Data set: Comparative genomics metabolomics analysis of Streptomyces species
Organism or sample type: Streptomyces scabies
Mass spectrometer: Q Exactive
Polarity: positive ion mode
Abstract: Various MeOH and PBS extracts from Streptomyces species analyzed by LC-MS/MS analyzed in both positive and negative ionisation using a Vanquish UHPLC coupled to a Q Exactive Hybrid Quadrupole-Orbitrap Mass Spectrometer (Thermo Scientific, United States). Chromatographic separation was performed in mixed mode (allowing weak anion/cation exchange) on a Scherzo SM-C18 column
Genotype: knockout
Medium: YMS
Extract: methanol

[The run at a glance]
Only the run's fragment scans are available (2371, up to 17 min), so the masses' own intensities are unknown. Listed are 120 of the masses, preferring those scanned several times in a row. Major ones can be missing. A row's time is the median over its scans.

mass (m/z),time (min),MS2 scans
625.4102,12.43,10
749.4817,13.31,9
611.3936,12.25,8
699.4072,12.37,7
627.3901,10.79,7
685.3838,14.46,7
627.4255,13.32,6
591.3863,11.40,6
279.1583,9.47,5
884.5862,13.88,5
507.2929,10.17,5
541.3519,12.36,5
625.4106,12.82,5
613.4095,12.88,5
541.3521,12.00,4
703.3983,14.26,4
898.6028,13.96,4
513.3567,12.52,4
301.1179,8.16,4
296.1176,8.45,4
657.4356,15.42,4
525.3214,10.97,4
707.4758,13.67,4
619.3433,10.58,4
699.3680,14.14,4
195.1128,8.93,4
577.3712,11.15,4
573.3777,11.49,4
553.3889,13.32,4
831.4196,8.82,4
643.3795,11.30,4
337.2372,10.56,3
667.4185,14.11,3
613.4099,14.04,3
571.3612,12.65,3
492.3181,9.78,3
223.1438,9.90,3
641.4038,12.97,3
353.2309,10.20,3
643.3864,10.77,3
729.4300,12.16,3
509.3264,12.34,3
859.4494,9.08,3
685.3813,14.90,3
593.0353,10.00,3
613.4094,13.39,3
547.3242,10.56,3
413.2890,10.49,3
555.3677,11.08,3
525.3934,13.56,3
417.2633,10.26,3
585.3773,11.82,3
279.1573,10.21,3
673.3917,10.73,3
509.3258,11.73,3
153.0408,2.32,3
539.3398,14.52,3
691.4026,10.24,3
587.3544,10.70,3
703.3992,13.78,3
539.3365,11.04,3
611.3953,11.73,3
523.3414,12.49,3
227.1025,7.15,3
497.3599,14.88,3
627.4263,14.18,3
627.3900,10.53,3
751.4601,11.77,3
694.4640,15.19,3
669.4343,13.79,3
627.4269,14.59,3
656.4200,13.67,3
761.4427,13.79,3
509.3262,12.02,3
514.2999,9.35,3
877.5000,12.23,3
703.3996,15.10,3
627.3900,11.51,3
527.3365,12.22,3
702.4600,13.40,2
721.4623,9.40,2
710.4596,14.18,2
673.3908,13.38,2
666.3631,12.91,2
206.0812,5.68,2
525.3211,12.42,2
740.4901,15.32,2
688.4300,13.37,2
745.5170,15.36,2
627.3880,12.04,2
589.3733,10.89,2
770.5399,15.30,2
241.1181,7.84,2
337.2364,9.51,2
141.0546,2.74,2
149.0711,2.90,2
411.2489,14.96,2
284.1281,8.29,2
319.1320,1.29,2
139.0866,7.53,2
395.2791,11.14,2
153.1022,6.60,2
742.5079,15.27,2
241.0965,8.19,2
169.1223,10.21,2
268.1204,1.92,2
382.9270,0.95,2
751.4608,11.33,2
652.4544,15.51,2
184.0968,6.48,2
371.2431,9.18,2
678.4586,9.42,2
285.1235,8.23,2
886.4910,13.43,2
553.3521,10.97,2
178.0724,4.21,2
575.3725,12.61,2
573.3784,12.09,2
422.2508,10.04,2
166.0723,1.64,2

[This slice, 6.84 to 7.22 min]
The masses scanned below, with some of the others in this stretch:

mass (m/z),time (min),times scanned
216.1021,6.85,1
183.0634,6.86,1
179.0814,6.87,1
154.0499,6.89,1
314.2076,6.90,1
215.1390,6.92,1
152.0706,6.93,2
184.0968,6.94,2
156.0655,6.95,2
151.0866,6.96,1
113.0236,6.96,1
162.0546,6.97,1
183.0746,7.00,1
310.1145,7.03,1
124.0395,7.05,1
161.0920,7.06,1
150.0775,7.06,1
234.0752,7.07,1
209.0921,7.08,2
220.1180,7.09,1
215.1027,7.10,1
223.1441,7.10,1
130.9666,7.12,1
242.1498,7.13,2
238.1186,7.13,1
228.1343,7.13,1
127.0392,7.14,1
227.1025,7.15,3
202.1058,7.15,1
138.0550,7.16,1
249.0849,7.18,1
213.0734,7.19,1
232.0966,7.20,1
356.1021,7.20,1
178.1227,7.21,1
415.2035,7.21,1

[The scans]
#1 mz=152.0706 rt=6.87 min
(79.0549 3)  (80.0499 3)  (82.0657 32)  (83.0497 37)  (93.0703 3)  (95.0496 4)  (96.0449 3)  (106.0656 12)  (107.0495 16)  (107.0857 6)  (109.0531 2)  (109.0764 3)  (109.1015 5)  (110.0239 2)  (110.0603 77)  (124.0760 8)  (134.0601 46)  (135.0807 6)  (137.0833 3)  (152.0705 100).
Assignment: The ion is C8H10NO2+. (p = 1.00).
Peaks: 152.0705: C8H10NO2+ precursor | 134.0601: C8H8NO+ (loss of H2O) | 124.0760: C7H10NO+ (loss of CO) | 110.0603: C6H8NO+ (loss of C2H2O) | 107.0495: C7H7O+ (loss of CH3NO) | 106.0656: C7H8N+ (loss of CH2O2) | 96.0449: C5H6NO+ (loss of C3H4O) | 95.0496: C6H7O+ (loss of C2H3NO) | 83.0497: C5H7O+ (loss of C3H3NO) | 82.0657: C5H8N+ (loss of C3H2O2) | 79.0549: C6H7+ (loss of C2H3NO2)

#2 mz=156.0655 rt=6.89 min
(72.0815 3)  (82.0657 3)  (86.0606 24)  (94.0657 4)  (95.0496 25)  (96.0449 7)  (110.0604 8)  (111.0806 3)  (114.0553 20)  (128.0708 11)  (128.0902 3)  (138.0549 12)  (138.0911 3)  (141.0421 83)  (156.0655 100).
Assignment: C7H10NO3+; most likely C7H9NO3 as [M+H]+. No structure assigned. (p = 0.72).
Peaks: 156.0655: C7H10NO3+ precursor | 141.0421: C6H7NO3+• | 138.0549: C7H8NO2+ (loss of H2O) | 128.0708: C6H10NO2+ (loss of CO) | 114.0553: C5H8NO2+ (loss of C2H2O) | 110.0604: C6H8NO+ (loss of CH2O2) | 96.0449: C5H6NO+ (loss of C2H4O2) | 95.0496: C6H7O+ (loss of CH3NO2) | 94.0657: C6H8N+ (loss of CH2O3) | 86.0606: C4H8NO+ (loss of C3H2O2) | 72.0815: C4H10N+ (loss of C3O3)

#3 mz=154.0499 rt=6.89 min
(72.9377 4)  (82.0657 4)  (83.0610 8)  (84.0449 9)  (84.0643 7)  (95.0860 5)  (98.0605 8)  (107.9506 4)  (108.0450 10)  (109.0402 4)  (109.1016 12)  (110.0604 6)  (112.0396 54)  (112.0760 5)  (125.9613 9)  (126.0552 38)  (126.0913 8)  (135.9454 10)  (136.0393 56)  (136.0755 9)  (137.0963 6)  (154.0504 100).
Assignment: C7H8NO3+; most likely C7H7NO3 as [M+H]+. No structure assigned. (p = 0.92).
Peaks: 154.0504: C7H8NO3+ precursor | 136.0393: C7H6NO2+ (loss of H2O) | 126.0552: C6H8NO2+ (loss of CO) | 112.0396: C5H6NO2+ (loss of C2H2O) | 110.0604: C6H8NO+ (loss of CO2) | 108.0450: C6H6NO+ (loss of CH2O2) | 98.0605: C5H8NO+ (loss of C2O2) | 84.0449: C4H6NO+ (loss of C3H2O2) | 82.0657: C5H8N+ (loss of C2O3)
Structure candidates for C7H7NO3 [M+H]+, most likely first: 5-Aminosalicylic acid, Nc1ccc(O)c(C(=O)O)c1, p=23% | 2-Amino-5-hydroxybenzoic acid, Nc1ccc(O)cc1C(=O)O, p=9% | 3-Hydroxyanthranilic acid, Nc1c(O)cccc1C(=O)O, p=5% | something else, p=63%

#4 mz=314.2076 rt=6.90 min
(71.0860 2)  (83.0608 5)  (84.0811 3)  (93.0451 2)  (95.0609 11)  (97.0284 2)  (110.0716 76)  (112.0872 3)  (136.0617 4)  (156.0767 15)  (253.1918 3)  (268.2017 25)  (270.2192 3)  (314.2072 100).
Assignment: Level 3: related to the [M+H]+ ion of a known compound, CCCCCC(CC)NC(Cc1cnc[nH]1)C(=O)O, with +CH2O2 (+46.0055 Da). Ion C15H28N3O4+, neutral C15H27N3O4. Treat the relationship as a lead only.
Peaks: 314.2072: C15H28N3O4+ precursor | 268.2017: C14H26N3O2+ (loss of CH2O2) | 156.0767: C6H10N3O2+ | 112.0872: C5H10N3+ | 110.0716: C5H8N3+ | 95.0609: C5H7N2+ | 93.0451: C5H5N2+ | 83.0608: C4H7N2+ | 71.0860: C5H11+

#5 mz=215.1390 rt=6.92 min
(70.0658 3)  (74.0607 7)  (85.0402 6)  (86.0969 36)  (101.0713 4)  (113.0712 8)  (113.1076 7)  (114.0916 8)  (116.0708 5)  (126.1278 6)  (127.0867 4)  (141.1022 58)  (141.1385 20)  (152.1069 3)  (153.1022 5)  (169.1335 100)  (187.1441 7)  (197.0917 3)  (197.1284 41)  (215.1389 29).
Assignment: C10H19N2O3+; most likely C10H18N2O3 as [M+H]+. No structure assigned. (p = 0.97).
Peaks: 215.1389: C10H19N2O3+ precursor | 197.1284: C10H17N2O2+ (loss of H2O) | 187.1441: C9H19N2O2+ (loss of CO) | 169.1335: C9H17N2O+ (loss of CH2O2) | 153.1022: C8H13N2O+ (loss of C2H6O2) | 141.1385: C8H17N2+ (loss of C2H2O3) | 141.1022: C7H13N2O+ (loss of C3H6O2) | 126.1278: C8H16N+ (loss of C2H3NO3) | 116.0708: C5H10NO2+ (loss of C5H9NO) | 114.0916: C6H12NO+ | 113.1076: C6H13N2+ | 113.0712: C5H9N2O+ | 101.0713: C4H9N2O+ | 86.0969: C5H12N+ | 85.0402: C3H5N2O+ | 74.0607: C3H8NO+
Structure candidates for C10H18N2O3 [M+H]+, most likely first: CC(C)CC1NC(=O)C(C(C)O)NC1=O, p=23% | 3-butan-2-yl-6-(1-hydroxyethyl)piperazine-2,5-dione, CCC(C)C1NC(=O)C(C(C)O)NC1=O (in silico), p=10% | CC(C)CC1NC(C(C)C(=O)O)NC1=O, p=3% | something else, p=64%

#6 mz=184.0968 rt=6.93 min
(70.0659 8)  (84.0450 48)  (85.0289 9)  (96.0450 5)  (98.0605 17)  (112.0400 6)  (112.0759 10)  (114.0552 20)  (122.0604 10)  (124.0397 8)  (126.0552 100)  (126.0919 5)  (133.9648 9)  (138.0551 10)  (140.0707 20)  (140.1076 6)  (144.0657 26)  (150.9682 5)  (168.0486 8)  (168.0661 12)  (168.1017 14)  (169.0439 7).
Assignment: The ion is C9H14NO3+. (p = 0.99).
Peaks: 168.0661: C8H10NO3+ (loss of CH4) | 144.0657: C6H10NO3+ (loss of C3H4) | 140.1076: C8H14NO+ (loss of CO2) | 140.0707: C7H10NO2+ (loss of C2H4O) | 138.0551: C7H8NO2+ (loss of C2H6O) | 126.0919: C7H12NO+ (loss of C2H2O2) | 126.0552: C6H8NO2+ (loss of C3H6O) | 124.0397: C6H6NO2+ (loss of C3H8O) | 122.0604: C7H8NO+ (loss of C2H6O2) | 114.0552: C5H8NO2+ (loss of C4H6O) | 112.0759: C6H10NO+ (loss of C3H4O2) | 112.0400: C5H6NO2+ (loss of C4H8O) | 98.0605: C5H8NO+ (loss of C4H6O2) | 96.0450: C5H6NO+ (loss of C4H8O2) | 85.0289: C4H5O2+ (loss of C5H9NO) | 84.0450: C4H6NO+ | 70.0659: C4H8N+

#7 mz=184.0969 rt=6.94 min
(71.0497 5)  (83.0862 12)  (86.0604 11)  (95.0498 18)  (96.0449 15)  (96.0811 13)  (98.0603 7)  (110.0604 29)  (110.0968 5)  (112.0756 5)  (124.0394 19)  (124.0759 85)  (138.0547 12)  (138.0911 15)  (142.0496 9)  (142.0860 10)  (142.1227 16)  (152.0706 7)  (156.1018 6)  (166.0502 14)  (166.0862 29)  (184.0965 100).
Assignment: The ion is C9H14NO3+. (p = 1.00).
Peaks: 184.0965: C9H14NO3+ precursor | 166.0862: C9H12NO2+ (loss of H2O) | 156.1018: C8H14NO2+ (loss of CO) | 152.0706: C8H10NO2+ (loss of CH4O) | 142.0860: C7H12NO2+ (loss of C2H2O) | 142.0496: C6H8NO3+ (loss of C3H6) | 138.0911: C8H12NO+ (loss of CH2O2) | 138.0547: C7H8NO2+ (loss of C2H6O) | 124.0759: C7H10NO+ (loss of C2H4O2) | 124.0394: C6H6NO2+ (loss of C3H8O) | 112.0756: C6H10NO+ (loss of C3H4O2) | 110.0968: C7H12N+ (loss of C2H2O3) | 110.0604: C6H8NO+ (loss of C3H6O2) | 98.0603: C5H8NO+ (loss of C4H6O2) | 96.0811: C6H10N+ (loss of C3H4O3) | 96.0449: C5H6NO+ (loss of C4H8O2) | 95.0498: C6H7O+ (loss of C3H7NO2) | 86.0604: C4H8NO+ (loss of C5H6O2) | 83.0862: C6H11+ | 71.0497: C4H7O+
Structure candidates for C9H13NO3 [M+H]+, most likely first: 2-(hex-5-ynoylamino)propanoic acid, C#CCCCC(=O)NC(C)C(=O)O, p=19% | something else, p=81%

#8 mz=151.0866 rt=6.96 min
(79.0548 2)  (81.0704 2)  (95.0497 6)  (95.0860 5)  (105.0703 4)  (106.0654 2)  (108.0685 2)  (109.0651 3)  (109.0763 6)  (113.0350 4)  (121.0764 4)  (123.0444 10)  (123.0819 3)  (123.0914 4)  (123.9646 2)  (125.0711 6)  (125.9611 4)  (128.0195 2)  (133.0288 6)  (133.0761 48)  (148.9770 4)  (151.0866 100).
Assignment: The ion is C8H11N2O+. (p = 0.98).
Peaks: 151.0866: C8H11N2O+ precursor | 133.0761: C8H9N2+ (loss of H2O) | 125.0711: C6H9N2O+ (loss of C2H2) | 123.0914: C7H11N2+ (loss of CO) | 121.0764: C7H9N2+ (loss of CH2O) | 109.0763: C6H9N2+ (loss of C2H2O) | 109.0651: C7H9O+ (loss of CH2N2) | 106.0654: C7H8N+ (loss of CH3NO) | 95.0860: C7H11+ (loss of CN2O) | 95.0497: C6H7O+ (loss of C2H4N2) | 81.0704: C6H9+ (loss of C2H2N2O) | 79.0548: C6H7+ (loss of C2H4N2O)

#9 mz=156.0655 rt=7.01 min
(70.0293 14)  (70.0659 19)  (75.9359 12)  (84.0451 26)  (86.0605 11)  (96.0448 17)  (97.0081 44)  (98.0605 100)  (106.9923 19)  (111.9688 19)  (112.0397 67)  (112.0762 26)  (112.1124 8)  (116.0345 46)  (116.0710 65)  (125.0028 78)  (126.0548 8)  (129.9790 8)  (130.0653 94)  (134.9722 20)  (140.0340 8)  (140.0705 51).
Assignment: The ion is C7H10NO3+. (p = 1.00).
Peaks: 140.0340: C6H6NO3+ (loss of CH4) | 126.0548: C6H8NO2+ (loss of CH2O) | 116.0345: C4H6NO3+ (loss of C3H4) | 112.0762: C6H10NO+ (loss of CO2) | 112.0397: C5H6NO2+ (loss of C2H4O) | 98.0605: C5H8NO+ (loss of C2H2O2) | 96.0448: C5H6NO+ (loss of C2H4O2) | 86.0605: C4H8NO+ (loss of C3H2O2) | 84.0451: C4H6NO+ (loss of C3H4O2) | 70.0659: C4H8N+ (loss of C3H2O3) | 70.0293: C3H4NO+ (loss of C4H6O2)

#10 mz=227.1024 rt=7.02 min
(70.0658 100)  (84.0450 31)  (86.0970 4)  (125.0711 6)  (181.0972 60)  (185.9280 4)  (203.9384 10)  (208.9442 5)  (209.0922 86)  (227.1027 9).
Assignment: C10H15N2O4+; most likely C10H14N2O4 as [M+H]+. No structure assigned. (p = 0.96). Likely class: Carboxylic acids and derivatives.
Peaks: 227.1027: C10H15N2O4+ precursor | 209.0922: C10H13N2O3+ (loss of H2O) | 181.0972: C9H13N2O2+ (loss of CH2O2) | 125.0711: C6H9N2O+ | 84.0450: C4H6NO+ | 70.0658: C4H8N+
Structure candidates for C10H14N2O4 [M+H]+, most likely first: Cyclo(Pro-Glu), O=C(O)CCC1NC(=O)C2CCCN2C1=O, p=58% | CC(C(=O)O)N1CC(=O)N2CCCC2C1=O, p=4% | something else, p=38%

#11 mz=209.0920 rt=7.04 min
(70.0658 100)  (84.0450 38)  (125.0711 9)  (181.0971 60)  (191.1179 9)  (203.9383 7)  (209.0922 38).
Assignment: Comes out with scan 10, and the two masses fit one molecule, C10H14N2O4, as [M+H]+ there and [M+H-H2O]+ here. The ion is then C10H13N2O3+.
Peaks: 209.0922: C10H13N2O3+ precursor | 181.0971: C9H13N2O2+ (loss of CO) | 125.0711: C6H9N2O+ (loss of C4H4O2) | 84.0450: C4H6NO+ | 70.0658: C4H8N+
Structure candidates, most likely first: 1,7-diazatricyclo[7.3.0.03,7]dodecane-2,6,8-trione, O=C1C2CCC(=O)N2C(=O)C2CCCN12 as [M+H]+, p=21% | Cyclo(Pro-Glu), O=C(O)CCC1NC(=O)C2CCCN2C1=O as [M+H-H2O]+, p=10% | PyroGlu-Pro, O=C1CCC(C(=O)N2CCCC2C(=O)O)N1 as [M+H-H2O]+, p=6% | something else, p=63%

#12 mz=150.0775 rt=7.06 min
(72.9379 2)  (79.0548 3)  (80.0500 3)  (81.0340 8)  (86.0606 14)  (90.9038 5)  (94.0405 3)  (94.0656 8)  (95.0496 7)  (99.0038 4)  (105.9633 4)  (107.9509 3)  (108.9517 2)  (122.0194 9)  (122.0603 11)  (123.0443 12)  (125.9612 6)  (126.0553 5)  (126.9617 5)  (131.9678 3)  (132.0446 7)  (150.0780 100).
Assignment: Best ion formula, uncertain: C6H8N5+. A better scan would help confirm this.

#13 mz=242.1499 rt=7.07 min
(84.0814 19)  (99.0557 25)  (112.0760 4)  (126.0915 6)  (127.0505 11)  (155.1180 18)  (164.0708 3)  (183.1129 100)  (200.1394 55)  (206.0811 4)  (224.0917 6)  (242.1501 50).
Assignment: C11H20N3O3+; most likely C11H19N3O3 as [M+H]+. No structure assigned. (p = 0.96). Likely class: Carboxylic acids and derivatives.
Peaks: 242.1501: C11H20N3O3+ precursor | 200.1394: C9H18N3O2+ (loss of C2H2O) | 183.1129: C9H15N2O2+ (loss of C2H5NO) | 155.1180: C8H15N2O+ (loss of C3H5NO2) | 127.0505: C5H7N2O2+ | 126.0915: C7H12NO+ | 99.0557: C4H7N2O+ | 84.0814: C5H10N+
Structure candidates for C11H19N3O3 [M+H]+, most likely first: CC(=O)NCCCCC1NC(=O)C(C)NC1=O (in silico), p=15% | CCN1C(=O)NC(CCCCNC(C)=O)C1=O, p=4% | something else, p=81%

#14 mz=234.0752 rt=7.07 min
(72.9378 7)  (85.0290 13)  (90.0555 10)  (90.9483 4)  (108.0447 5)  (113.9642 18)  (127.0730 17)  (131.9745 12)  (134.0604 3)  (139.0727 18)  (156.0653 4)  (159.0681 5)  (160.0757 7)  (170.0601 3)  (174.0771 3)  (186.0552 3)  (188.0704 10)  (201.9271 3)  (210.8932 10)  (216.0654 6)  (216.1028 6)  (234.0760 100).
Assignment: Losses from the precursor: H2O to 216.0654, CH2O2 to 188.0704, CH2O2 + H2O to 170.0601, C2H2O3 to 160.0757. Fragments with one fitting formula: 156.0653 C7H10NO3+, 108.0447 C6H6NO+, 90.0555 C3H8NO2+, 85.0290 C4H5O2+.

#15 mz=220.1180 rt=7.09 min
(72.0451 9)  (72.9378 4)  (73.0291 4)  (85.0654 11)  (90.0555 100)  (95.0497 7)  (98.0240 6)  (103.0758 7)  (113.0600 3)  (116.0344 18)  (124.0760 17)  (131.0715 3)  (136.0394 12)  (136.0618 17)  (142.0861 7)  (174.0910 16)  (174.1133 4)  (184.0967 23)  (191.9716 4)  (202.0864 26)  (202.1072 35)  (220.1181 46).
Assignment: Formula C9H17NO5, ion [M+H]+. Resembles pantothenic acid (C(=O)(NCCC(=O)O)C(O)C(C)(C)CO) but not peak for peak; possibly an isomer. Class: Organic oxygen compounds / Organooxygen compounds.
Peaks: 220.1181: C9H18NO5+ precursor | 202.1072: C9H16NO4+ (loss of H2O) | 184.0967: C9H14NO3+ (loss of 2 H2O) | 174.1133: C8H16NO3+ (loss of CH2O2) | 142.0861: C7H12NO2+ (loss of C2H6O3) | 124.0760: C7H10NO+ | 116.0344: C4H6NO3+ | 113.0600: C6H9O2+ | 103.0758: C5H11O2+ | 98.0240: C4H4NO2+ | 95.0497: C6H7O+ | 90.0555: C3H8NO2+ | 85.0654: C5H9O+ | 73.0291: C3H5O2+ | 72.0451: C3H6NO+

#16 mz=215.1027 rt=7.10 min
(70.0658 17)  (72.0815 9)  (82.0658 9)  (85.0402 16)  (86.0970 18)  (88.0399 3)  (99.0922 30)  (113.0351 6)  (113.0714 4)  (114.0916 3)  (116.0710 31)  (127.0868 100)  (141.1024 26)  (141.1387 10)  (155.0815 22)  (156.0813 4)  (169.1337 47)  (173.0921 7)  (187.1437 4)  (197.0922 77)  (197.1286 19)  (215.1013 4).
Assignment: C9H15N2O4+; most likely C9H14N2O4 as [M+H]+. No structure assigned. (p = 0.97). Likely class: Carboxylic acids and derivatives.
Peaks: 215.1013: C9H15N2O4+ precursor | 197.0922: C9H13N2O3+ (loss of H2O) | 173.0921: C7H13N2O3+ (loss of C2H2O) | 155.0815: C7H11N2O2+ (loss of C2H4O2) | 141.1024: C7H13N2O+ (loss of C2H2O3) | 127.0868: C6H11N2O+ (loss of C3H4O3) | 116.0710: C5H10NO2+ (loss of C4H5NO2) | 113.0351: C4H5N2O2+ | 99.0922: C5H11N2+ | 86.0970: C5H12N+ | 85.0402: C3H5N2O+ | 82.0658: C5H8N+ | 72.0815: C4H10N+ | 70.0658: C4H8N+

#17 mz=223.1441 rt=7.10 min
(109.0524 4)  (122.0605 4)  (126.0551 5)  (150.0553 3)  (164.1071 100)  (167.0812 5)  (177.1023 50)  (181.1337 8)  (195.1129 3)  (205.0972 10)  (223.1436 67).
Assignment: The ion is C12H19N2O2+. (p = 0.91).
Peaks: 223.1436: C12H19N2O2+ precursor | 181.1337: C10H17N2O+ (loss of C2H2O) | 177.1023: C10H13N2O+ (loss of C2H6O) | 167.0812: C8H11N2O2+ (loss of C4H8) | 164.1071: C10H14NO+ (loss of C2H5NO) | 126.0551: C6H8NO2+ (loss of C6H11N) | 122.0605: C7H8NO+

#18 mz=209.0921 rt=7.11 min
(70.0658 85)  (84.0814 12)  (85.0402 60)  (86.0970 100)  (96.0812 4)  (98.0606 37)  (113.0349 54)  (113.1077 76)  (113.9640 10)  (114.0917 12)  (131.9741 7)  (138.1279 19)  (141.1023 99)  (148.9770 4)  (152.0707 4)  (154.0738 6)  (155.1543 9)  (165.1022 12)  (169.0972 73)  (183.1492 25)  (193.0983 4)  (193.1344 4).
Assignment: Appears at about the same time as scan 10, and together they fit one molecule, C10H14N2O4, as [M+H]+ there and [M+H-H2O]+ here. The ion is then C10H13N2O3+.
Peaks: 165.1022: C9H13N2O+ (loss of CO2) | 113.0349: C4H5N2O2+ (loss of C6H8O) | 98.0606: C5H8NO+ | 85.0402: C3H5N2O+ | 84.0814: C5H10N+ | 70.0658: C4H8N+
Structure candidates, most likely first: 1,7-diazatricyclo[7.3.0.03,7]dodecane-2,6,8-trione, O=C1C2CCC(=O)N2C(=O)C2CCCN12 as [M+H]+, p=33% | Cyclo(Pro-Glu), O=C(O)CCC1NC(=O)C2CCCN2C1=O as [M+H-H2O]+, p=7% | something else, p=60%

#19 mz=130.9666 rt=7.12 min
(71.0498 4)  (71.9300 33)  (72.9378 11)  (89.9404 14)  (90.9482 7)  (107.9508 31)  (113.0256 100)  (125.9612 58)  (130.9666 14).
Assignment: Reads as inorganic or metal-containing ion. (p = 0.80)

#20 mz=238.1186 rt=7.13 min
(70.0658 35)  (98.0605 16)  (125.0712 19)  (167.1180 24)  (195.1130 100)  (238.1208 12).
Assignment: The ion is C11H16N3O3+. (p = 0.91).
Peaks: 238.1208: C11H16N3O3+ precursor | 195.1130: C10H15N2O2+ (loss of HNCO) | 167.1180: C9H15N2O+ (loss of C2HNO2) | 125.0712: C6H9N2O+ | 98.0605: C5H8NO+ | 70.0658: C4H8N+

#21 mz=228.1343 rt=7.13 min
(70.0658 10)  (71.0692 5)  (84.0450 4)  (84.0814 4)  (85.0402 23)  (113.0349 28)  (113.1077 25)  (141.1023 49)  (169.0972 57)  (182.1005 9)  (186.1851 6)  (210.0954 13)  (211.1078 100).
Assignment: C10H18N3O3+; most likely C10H17N3O3 as [M+H]+. No structure assigned. (p = 0.90). Likely class: Carboxylic acids and derivatives.
Peaks: 211.1078: C10H15N2O3+ (loss of NH3) | 169.0972: C8H13N2O2+ (loss of C2H5NO) | 141.1023: C7H13N2O+ (loss of C3H5NO2) | 113.1077: C6H13N2+ | 113.0349: C4H5N2O2+ | 85.0402: C3H5N2O+ | 70.0658: C4H8N+

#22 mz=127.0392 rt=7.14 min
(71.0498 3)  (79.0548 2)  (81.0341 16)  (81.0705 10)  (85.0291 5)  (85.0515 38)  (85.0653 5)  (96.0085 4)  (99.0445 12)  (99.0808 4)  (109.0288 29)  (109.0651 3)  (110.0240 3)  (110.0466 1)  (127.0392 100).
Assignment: The ion is C6H7O3+. (p = 1.00). Likely class: Phenols.
Peaks: 127.0392: C6H7O3+ precursor | 109.0288: C6H5O2+ (loss of H2O) | 99.0445: C5H7O2+ (loss of CO) | 85.0291: C4H5O2+ (loss of C2H2O) | 81.0341: C5H5O+ (loss of CH2O2) | 71.0498: C4H7O+ (loss of C2O2)

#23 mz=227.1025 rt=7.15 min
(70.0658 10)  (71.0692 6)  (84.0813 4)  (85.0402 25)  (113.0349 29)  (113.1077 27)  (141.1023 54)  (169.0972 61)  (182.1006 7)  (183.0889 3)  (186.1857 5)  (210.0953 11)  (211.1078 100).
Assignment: C10H15N2O4+; most likely C10H14N2O4 as [M+H]+. No structure assigned. (p = 0.75). Likely class: Carboxylic acids and derivatives.
Peaks: 169.0972: C8H13N2O2+ (loss of C2H2O2) | 141.1023: C7H13N2O+ (loss of C3H2O3) | 113.1077: C6H13N2+ | 113.0349: C4H5N2O2+ | 85.0402: C3H5N2O+ | 84.0813: C5H10N+ | 70.0658: C4H8N+

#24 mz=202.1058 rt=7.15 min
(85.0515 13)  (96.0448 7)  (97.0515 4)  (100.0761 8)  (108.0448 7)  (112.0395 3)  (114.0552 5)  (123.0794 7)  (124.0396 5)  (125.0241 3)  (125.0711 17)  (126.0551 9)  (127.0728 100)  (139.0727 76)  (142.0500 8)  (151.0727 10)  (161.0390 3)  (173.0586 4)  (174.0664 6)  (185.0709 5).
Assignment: Losses from the precursor: C2H5NO2 to 127.0728. Fragments with one fitting formula: 142.0500 C6H8NO3+, 126.0551 C6H8NO2+, 125.0711 C6H9N2O+, 114.0552 C5H8NO2+.

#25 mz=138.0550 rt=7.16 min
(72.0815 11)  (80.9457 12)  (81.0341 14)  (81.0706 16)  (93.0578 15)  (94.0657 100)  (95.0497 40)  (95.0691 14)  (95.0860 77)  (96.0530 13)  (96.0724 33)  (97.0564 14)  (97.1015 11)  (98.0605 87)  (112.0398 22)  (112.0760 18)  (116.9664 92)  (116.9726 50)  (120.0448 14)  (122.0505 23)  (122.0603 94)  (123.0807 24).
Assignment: Best ion formula, uncertain: C7H8NO2+. Much of the strong signal is not assigned to this ion.

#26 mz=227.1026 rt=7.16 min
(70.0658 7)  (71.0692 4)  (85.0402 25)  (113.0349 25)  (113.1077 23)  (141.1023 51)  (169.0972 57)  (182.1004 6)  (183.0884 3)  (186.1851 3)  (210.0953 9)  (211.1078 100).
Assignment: C10H15N2O4+; most likely C10H14N2O4 as [M+H]+. No structure assigned. (p = 0.75). Likely class: Carboxylic acids and derivatives.
Peaks: 169.0972: C8H13N2O2+ (loss of C2H2O2) | 141.1023: C7H13N2O+ (loss of C3H2O3) | 113.1077: C6H13N2+ | 113.0349: C4H5N2O2+ | 85.0402: C3H5N2O+ | 70.0658: C4H8N+

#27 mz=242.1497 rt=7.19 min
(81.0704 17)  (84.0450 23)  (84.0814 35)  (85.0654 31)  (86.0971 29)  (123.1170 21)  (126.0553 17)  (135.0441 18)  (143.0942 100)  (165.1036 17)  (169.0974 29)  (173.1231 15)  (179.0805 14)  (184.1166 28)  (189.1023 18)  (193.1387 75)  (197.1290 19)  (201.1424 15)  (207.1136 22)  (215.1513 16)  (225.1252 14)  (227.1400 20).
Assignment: C11H20N3O3+; most likely C11H19N3O3 as [M+H]+. No structure assigned. (p = 0.90). Likely class: Carboxylic acids and derivatives. A better scan would help confirm this.
Peaks: 207.1136: C11H15N2O2+ (loss of H2O + NH3) | 197.1290: C10H17N2O2+ (loss of CH3NO) | 189.1023: C11H13N2O+ (loss of 2 H2O + NH3) | 169.0974: C8H13N2O2+ (loss of C3H7NO) | 135.0441: C8H7O2+ | 126.0553: C6H8NO2+ | 123.1170: C9H15+ | 86.0971: C5H12N+ | 85.0654: C5H9O+ | 84.0814: C5H10N+ | 84.0450: C4H6NO+ | 81.0704: C6H9+
Structure candidates for C11H19N3O3 [M+H]+, most likely first: CC(=O)NCCCCC1NC(=O)C(C)NC1=O (in silico), p=14% | CCN1C(=O)NC(CCCCNC(C)=O)C1=O, p=4% | something else, p=82%

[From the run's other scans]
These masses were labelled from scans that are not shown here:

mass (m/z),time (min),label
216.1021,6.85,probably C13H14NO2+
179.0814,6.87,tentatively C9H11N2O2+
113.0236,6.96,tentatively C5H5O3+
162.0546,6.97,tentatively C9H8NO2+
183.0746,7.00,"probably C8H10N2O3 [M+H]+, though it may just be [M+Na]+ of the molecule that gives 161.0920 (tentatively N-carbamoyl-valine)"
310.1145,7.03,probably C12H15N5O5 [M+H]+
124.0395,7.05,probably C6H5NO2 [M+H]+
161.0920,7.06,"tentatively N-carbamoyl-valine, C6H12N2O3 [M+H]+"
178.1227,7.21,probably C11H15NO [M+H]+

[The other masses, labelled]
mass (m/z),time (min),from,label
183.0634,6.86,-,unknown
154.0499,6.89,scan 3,probably C7H7NO3 [M+H]+
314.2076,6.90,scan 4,probably C15H27N3O4 [M+H]+
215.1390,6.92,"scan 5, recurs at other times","probably C10H18N2O3 [M+H]+ (perhaps background, or a peak's tail)"
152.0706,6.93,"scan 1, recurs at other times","C8H10NO2+ (perhaps background, or a peak's tail)"
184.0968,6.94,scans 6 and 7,C9H14NO3+
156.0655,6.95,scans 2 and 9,probably C7H9NO3 [M+H]+
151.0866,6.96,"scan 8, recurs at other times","C8H11N2O+ (perhaps background, or a peak's tail)"
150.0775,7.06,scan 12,tentatively C6H8N5+
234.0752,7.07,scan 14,unknown
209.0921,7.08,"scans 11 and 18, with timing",probably [M+H-H2O]+ of the molecule that gives 227.1025 (C10H14N2O4)
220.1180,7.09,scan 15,"tentatively pantothenic acid or an isomer, C9H17NO5 [M+H]+"
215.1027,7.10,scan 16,probably C9H14N2O4 [M+H]+
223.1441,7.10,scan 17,C12H19N2O2+
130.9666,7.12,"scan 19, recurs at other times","probably an inorganic or metal-containing ion (perhaps background, or a peak's tail)"
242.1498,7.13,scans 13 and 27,probably C11H19N3O3 [M+H]+
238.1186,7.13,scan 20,C11H16N3O3+
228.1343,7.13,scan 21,probably C10H17N3O3 [M+H]+
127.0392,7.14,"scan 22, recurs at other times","C6H7O3+ (perhaps background, or a peak's tail)"
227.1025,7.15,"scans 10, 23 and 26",probably C10H14N2O4 [M+H]+
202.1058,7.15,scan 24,unknown
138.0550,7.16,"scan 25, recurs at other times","tentatively C7H8NO2+ (the spectrum may be mixed) (perhaps background, or a peak's tail)"
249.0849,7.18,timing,probably [M+Na]+ of the molecule that gives 227.1025 (C10H14N2O4)
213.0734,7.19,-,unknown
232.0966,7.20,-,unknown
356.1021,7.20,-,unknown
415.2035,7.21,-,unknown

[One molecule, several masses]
- At 7.15 min, 3 masses probably come from one molecule, C10H14N2O4: 227.1025 [M+H]+, 249.0849 [M+Na]+ and 209.0921 [M+H-H2O]+.